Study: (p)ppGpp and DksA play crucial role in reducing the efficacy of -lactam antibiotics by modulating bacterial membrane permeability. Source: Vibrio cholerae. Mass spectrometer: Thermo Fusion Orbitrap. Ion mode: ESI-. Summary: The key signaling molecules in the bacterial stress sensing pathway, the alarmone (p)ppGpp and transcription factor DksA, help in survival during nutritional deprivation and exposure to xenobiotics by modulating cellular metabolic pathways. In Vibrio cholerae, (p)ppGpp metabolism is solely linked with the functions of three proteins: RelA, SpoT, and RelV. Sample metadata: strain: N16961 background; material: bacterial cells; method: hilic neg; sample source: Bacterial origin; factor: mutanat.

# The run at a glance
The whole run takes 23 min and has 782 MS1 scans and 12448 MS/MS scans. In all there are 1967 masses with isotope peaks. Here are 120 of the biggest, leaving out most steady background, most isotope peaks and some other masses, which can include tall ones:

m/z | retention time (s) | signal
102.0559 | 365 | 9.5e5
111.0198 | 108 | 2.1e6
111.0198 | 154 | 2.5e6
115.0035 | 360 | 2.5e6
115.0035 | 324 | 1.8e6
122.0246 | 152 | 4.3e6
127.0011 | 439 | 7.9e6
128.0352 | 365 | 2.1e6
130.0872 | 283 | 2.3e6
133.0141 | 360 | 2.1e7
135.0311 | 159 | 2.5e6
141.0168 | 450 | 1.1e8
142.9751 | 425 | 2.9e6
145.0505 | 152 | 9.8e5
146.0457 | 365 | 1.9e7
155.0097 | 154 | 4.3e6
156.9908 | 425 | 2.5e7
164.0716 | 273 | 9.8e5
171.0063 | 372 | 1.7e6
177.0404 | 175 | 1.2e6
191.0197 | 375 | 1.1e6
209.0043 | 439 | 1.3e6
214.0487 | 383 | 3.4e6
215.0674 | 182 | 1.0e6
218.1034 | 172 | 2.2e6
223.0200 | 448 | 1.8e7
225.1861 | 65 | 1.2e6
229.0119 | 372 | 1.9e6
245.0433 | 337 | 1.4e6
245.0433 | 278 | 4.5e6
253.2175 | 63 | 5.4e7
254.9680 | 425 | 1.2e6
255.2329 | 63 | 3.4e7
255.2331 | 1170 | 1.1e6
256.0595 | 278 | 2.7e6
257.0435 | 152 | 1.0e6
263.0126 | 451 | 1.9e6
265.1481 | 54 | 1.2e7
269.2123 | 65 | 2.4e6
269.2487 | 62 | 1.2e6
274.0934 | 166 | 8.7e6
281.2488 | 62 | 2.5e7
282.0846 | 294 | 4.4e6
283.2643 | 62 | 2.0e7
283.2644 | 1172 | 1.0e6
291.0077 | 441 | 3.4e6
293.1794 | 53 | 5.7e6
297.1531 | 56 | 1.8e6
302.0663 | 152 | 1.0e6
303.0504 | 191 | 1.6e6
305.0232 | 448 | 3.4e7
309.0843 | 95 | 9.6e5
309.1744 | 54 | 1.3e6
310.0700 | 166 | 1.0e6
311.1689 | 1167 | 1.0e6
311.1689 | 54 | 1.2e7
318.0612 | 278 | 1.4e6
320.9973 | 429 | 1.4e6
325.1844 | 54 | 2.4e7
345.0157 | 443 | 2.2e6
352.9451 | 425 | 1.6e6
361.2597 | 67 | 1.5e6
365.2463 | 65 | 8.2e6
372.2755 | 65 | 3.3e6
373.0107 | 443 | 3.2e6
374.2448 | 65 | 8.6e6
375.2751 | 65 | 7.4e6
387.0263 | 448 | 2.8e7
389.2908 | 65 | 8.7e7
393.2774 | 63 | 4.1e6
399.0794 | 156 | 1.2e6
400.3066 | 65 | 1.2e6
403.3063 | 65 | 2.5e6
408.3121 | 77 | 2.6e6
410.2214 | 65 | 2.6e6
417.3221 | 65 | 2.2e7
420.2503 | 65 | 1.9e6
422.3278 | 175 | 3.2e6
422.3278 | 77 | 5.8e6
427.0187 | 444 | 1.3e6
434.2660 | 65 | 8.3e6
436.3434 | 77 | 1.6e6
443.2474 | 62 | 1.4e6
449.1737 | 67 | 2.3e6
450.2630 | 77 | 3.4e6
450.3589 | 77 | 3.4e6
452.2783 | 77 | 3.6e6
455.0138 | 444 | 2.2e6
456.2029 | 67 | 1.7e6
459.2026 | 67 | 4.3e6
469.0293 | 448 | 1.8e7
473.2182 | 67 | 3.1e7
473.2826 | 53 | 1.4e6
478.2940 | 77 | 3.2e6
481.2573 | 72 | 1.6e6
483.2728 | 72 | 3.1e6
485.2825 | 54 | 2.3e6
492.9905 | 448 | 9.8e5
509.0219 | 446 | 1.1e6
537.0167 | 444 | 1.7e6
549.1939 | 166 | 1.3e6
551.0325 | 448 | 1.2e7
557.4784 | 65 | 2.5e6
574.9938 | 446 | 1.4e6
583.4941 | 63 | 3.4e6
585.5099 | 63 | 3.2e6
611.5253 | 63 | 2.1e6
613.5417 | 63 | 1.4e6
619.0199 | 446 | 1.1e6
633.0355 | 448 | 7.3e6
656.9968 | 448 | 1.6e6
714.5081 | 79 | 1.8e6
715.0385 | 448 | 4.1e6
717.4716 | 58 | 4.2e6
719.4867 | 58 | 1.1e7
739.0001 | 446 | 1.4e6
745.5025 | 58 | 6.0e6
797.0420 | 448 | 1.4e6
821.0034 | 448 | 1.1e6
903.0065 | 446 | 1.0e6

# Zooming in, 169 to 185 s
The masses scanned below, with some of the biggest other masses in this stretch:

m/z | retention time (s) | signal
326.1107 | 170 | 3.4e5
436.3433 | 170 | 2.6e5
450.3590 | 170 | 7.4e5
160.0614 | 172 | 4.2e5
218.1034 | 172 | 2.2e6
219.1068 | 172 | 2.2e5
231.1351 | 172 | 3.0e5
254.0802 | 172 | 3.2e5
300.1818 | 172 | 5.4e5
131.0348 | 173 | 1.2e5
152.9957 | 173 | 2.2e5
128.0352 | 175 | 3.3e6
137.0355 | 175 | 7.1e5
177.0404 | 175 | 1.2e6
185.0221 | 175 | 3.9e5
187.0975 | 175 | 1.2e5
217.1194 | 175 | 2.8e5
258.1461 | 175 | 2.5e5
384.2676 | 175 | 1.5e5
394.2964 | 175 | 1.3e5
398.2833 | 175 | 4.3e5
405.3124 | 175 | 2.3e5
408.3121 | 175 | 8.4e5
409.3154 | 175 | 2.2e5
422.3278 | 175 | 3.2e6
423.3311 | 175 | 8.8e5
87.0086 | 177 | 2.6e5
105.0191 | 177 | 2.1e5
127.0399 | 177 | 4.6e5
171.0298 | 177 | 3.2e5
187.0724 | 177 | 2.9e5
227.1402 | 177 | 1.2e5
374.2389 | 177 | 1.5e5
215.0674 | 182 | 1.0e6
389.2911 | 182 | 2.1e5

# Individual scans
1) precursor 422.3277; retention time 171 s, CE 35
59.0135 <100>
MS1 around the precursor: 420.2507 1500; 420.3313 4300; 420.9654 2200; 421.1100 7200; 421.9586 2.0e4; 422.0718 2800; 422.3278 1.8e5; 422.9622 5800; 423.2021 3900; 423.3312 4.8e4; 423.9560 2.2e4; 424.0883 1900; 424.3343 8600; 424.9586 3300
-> Ion formula probably C25H44NO4-. A better scan would help confirm this. Confidence 0.84.
Peaks: 59.0135 = C2H3O2-

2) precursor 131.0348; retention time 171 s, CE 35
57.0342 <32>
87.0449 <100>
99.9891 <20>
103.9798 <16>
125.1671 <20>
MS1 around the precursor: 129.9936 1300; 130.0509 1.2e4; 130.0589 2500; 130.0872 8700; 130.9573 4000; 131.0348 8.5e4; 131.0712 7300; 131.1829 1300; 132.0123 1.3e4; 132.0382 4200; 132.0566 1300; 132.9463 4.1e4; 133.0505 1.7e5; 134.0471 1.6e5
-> Ion formula probably C5H7O4-. Confidence 0.89.
Peaks: 57.0342 = C3H5O- (C2H2O3 lost); 87.0449 = C4H7O2- (CO2 lost)

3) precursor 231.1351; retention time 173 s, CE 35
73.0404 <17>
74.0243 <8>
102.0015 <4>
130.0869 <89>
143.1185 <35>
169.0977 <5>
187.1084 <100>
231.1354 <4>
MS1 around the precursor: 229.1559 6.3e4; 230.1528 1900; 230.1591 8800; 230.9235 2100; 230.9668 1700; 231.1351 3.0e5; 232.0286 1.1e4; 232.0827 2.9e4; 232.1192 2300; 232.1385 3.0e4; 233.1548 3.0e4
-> Ion C10H19N2O4-, likely [M-H]- of C10H20N2O4; structure open. Confidence 0.99. Class: Carboxylic acids and derivatives.
Peaks: 73.0404 = C2H5N2O- (C8H14O3 lost); 74.0243 = C2H4NO2- (C8H15NO2 lost); 130.0869 = C6H12NO2- (C4H7NO2 lost); 143.1185 = C7H15N2O- (C3H4O3 lost); 169.0977 = C8H13N2O2- (C2H6O2 lost); 187.1084 = C8H15N2O3- (C2H4O lost); 231.1354 = C10H19N2O4- (precursor)

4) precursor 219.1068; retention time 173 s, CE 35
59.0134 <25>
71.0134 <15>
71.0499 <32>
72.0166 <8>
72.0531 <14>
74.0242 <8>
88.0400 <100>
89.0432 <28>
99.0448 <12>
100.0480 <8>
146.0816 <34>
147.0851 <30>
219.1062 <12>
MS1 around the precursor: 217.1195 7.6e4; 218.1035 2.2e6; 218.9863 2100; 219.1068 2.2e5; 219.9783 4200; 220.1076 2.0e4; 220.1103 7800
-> [M-H]- of C9H17NO5; best candidate, uncertain: pantothenic acid, CC(C)(CO)C(O)C(=O)NCCC(=O)O. What was isolated is the M+1 isotope of that ion. Confidence 0.52.

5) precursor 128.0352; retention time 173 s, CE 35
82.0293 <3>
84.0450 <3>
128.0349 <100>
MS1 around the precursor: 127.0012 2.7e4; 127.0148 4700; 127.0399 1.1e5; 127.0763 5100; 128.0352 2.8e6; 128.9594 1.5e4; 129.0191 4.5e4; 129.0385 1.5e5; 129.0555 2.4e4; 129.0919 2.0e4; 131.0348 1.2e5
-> Ion formula C5H6NO3-; adduct and structure open. Confidence 1.00. Class: Carboxylic acids and derivatives.
Peaks: 82.0293 = C4H4NO- (CH2O2 lost); 84.0450 = C4H6NO- (CO2 lost); 128.0349 = C5H6NO3- (precursor)

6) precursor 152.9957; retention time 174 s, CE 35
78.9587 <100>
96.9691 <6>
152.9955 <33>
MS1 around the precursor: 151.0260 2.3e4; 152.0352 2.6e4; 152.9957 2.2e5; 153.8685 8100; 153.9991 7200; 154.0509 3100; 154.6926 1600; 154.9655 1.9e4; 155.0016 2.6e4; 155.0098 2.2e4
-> Ion formula C3H6O5P-; adduct and structure open. Confidence 0.99. Class: Organic phosphoric acids and derivatives.
Peaks: 78.9587 = O3P- (C3H6O2 lost); 96.9691 = H2O4P- (C3H4O lost); 152.9955 = C3H6O5P- (precursor)

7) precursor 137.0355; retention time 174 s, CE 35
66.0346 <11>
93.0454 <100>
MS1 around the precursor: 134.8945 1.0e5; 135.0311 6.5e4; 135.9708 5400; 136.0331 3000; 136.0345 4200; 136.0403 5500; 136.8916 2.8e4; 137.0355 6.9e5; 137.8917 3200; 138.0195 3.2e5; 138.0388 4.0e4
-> Ion C6H5N2O2-, likely [M-H]- of C6H6N2O2; structure open. Confidence 0.98.
Peaks: 66.0346 = C4H4N- (C2HNO2 lost); 93.0454 = C5H5N2- (CO2 lost)
Structure candidates for C6H6N2O2 [M-H]-, most likely first: 2-aminonicotinic acid, Nc1ncccc1C(=O)O, p=25%; Urocanic acid, O=C(O)C=Cc1cnc[nH]1, p=11%; 4-aminonicotinic acid, Nc1ccncc1C(=O)O, p=5%; none of these, p=59%

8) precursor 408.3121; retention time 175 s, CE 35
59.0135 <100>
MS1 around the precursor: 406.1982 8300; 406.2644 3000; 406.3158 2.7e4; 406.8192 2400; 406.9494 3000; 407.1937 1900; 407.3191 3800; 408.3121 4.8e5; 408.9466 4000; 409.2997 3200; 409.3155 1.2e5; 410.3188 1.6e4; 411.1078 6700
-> Comes out with scan 1, and together they fit one molecule, C23H41NO2, as [M+CH3COO]- there and [M+HCOO]- here. The ion is then C24H42NO4-.
Peaks: 59.0135 = C2H3O2-

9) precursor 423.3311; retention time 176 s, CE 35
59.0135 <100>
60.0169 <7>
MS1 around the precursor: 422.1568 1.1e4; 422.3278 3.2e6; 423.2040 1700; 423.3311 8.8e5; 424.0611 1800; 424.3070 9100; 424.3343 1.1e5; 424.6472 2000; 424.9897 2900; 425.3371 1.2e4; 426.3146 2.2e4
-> Ion formula probably C25H44NO4-. What was isolated is the M+1 isotope of that ion. Confidence 0.84.

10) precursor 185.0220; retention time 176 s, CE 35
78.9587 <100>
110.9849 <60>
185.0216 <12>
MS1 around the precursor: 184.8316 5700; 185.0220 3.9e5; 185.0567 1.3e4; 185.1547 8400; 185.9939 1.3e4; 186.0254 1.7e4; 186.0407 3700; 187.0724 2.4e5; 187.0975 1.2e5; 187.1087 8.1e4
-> Ion formula C4H10O6P-; adduct and structure open. Confidence 1.00. Class: Organic phosphoric acids and derivatives.
Peaks: 78.9587 = O3P- (C4H10O3 lost); 110.9849 = CH4O4P- (C3H6O2 lost); 185.0216 = C4H10O6P- (precursor)

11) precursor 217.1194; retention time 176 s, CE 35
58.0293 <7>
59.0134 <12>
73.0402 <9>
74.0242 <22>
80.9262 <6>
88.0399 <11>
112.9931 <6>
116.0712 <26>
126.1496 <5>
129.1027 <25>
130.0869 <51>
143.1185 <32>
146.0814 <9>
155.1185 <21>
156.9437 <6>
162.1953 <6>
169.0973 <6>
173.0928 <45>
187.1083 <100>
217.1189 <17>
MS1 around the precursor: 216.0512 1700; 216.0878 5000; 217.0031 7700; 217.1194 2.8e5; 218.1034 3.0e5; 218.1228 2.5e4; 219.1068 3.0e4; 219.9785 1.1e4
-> Ion formula C9H17N2O4-; adduct and structure open. Confidence 1.00. Class: Carboxylic acids and derivatives.
Peaks: 58.0293 = C2H4NO- (C7H13NO3 lost); 59.0134 = C2H3O2- (C7H14N2O2 lost); 73.0402 = C2H5N2O- (C7H12O3 lost); 74.0242 = C2H4NO2- (C7H13NO2 lost); 88.0399 = C3H6NO2- (C6H11NO2 lost); 116.0712 = C5H10NO2- (C4H7NO2 lost); 129.1027 = C6H13N2O- (C3H4O3 lost); 130.0869 = C6H12NO2- (C3H5NO2 lost); 143.1185 = C7H15N2O- (C2H2O3 lost); 146.0814 = C6H12NO3- (C3H5NO lost); 155.1185 = C8H15N2O- (CH2O3 lost); 169.0973 = C8H13N2O2- (CH4O2 lost); 173.0928 = C7H13N2O3- (C2H4O lost); 187.1083 = C8H15N2O3- (CH2O lost); 217.1189 = C9H17N2O4- (precursor)

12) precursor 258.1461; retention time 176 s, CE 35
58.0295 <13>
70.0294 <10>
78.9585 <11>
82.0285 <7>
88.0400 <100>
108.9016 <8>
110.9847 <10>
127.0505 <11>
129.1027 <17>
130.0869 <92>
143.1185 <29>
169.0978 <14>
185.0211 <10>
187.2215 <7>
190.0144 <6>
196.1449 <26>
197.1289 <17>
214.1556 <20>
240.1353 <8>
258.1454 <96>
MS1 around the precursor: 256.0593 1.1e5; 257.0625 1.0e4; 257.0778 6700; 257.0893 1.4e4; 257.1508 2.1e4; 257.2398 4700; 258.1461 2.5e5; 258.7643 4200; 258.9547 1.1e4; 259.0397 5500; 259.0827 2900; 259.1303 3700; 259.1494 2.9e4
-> Ion formula C11H20N3O4-; adduct and structure open. Confidence 1.00. Class: Carboxylic acids and derivatives.
Peaks: 58.0295 = C2H4NO-; 70.0294 = C3H4NO- (C8H16N2O3 lost); 88.0400 = C3H6NO2- (C8H14N2O2 lost); 127.0505 = C5H7N2O2- (C6H13NO2 lost); 129.1027 = C6H13N2O- (C5H7NO3 lost); 130.0869 = C6H12NO2- (C5H8N2O2 lost); 143.1185 = C7H15N2O- (C4H5NO3 lost); 169.0978 = C8H13N2O2- (C3H7NO2 lost); 196.1449 = C10H18N3O- (CH2O3 lost); 197.1289 = C10H17N2O2- (CH3NO2 lost); 214.1556 = C10H20N3O2- (CO2 lost); 240.1353 = C11H18N3O3- (H2O lost); 258.1454 = C11H20N3O4- (precursor)

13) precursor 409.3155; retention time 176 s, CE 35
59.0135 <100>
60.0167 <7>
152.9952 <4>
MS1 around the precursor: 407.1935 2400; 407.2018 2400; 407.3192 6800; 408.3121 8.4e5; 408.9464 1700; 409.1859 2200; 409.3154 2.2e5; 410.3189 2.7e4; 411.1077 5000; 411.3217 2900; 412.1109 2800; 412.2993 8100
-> Ion formula probably C24H42NO4-. What was isolated is the M+1 isotope of that ion. Confidence 0.87.

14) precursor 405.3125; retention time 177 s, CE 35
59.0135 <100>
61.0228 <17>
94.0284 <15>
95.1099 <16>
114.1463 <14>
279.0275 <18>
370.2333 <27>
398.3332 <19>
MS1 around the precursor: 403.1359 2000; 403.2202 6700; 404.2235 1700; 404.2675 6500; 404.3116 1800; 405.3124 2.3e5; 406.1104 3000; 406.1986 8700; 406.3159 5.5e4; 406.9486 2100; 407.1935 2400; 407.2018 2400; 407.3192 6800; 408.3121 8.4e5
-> Candidate ion formulas, none certain: C24H41N2O3- 0.36. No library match.

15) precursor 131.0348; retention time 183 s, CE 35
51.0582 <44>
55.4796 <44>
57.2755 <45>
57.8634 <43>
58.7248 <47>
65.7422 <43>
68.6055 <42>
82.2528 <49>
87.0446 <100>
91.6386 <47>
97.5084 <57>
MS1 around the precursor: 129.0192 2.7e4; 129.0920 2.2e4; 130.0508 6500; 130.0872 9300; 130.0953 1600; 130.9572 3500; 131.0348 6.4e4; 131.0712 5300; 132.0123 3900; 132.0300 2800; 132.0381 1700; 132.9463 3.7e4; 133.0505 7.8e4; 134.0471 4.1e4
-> Ion formula C5H7O4-; adduct and structure open. Much of the strong signal is not assigned to this ion.

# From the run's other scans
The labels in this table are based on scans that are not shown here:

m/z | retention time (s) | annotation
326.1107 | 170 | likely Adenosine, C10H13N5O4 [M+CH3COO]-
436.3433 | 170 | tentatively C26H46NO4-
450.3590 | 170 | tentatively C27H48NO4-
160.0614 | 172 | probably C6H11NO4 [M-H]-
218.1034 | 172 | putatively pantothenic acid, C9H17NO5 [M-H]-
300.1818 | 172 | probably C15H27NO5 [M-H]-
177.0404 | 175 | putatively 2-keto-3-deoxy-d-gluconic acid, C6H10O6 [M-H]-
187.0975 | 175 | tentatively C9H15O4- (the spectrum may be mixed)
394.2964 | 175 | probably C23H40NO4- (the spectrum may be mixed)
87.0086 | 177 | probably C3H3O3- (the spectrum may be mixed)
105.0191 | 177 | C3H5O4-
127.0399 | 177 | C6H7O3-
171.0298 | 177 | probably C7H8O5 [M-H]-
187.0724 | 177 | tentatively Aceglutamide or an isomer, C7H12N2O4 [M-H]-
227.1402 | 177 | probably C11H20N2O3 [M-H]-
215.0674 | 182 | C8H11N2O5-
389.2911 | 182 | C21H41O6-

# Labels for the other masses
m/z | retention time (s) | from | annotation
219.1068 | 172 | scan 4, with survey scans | probably an isotope peak of 218.1034
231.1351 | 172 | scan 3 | probably C10H20N2O4 [M-H]-
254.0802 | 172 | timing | probably [M+Cl]- of the molecule that gives 218.1034 (putatively pantothenic acid)
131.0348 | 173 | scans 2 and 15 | tentatively C5H7O4-
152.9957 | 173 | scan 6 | C3H6O5P-
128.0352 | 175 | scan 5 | C5H6NO3-
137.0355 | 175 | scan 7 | probably C6H6N2O2 [M-H]-
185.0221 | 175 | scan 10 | C4H10O6P-
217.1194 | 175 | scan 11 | C9H17N2O4-
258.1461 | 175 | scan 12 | C11H20N3O4-
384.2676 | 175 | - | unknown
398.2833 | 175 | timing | probably [M+Cl]- of the molecule that gives 422.3278 (tentatively C23H41NO2)
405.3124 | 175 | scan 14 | unknown
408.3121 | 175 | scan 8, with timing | probably [M+HCOO]- of the molecule that gives 422.3278 (tentatively C23H41NO2)
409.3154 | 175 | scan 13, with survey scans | probably an isotope peak of 408.3121
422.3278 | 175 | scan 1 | tentatively C25H44NO4-, which with 408.3121 and 398.2833 fits [M+CH3COO]- of C23H41NO2
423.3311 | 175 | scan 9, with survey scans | probably an isotope peak of 422.3278
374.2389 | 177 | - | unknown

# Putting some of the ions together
- At 172 s, 2 masses probably come from one molecule, putatively pantothenic acid (C9H17NO5): 218.1034 [M-H]- and 254.0802 [M+Cl]-.
- At 175 s, 3 masses probably come from one molecule, C23H41NO2: 422.3278 [M+CH3COO]-, 408.3121 [M+HCOO]- and 398.2833 [M+Cl]-.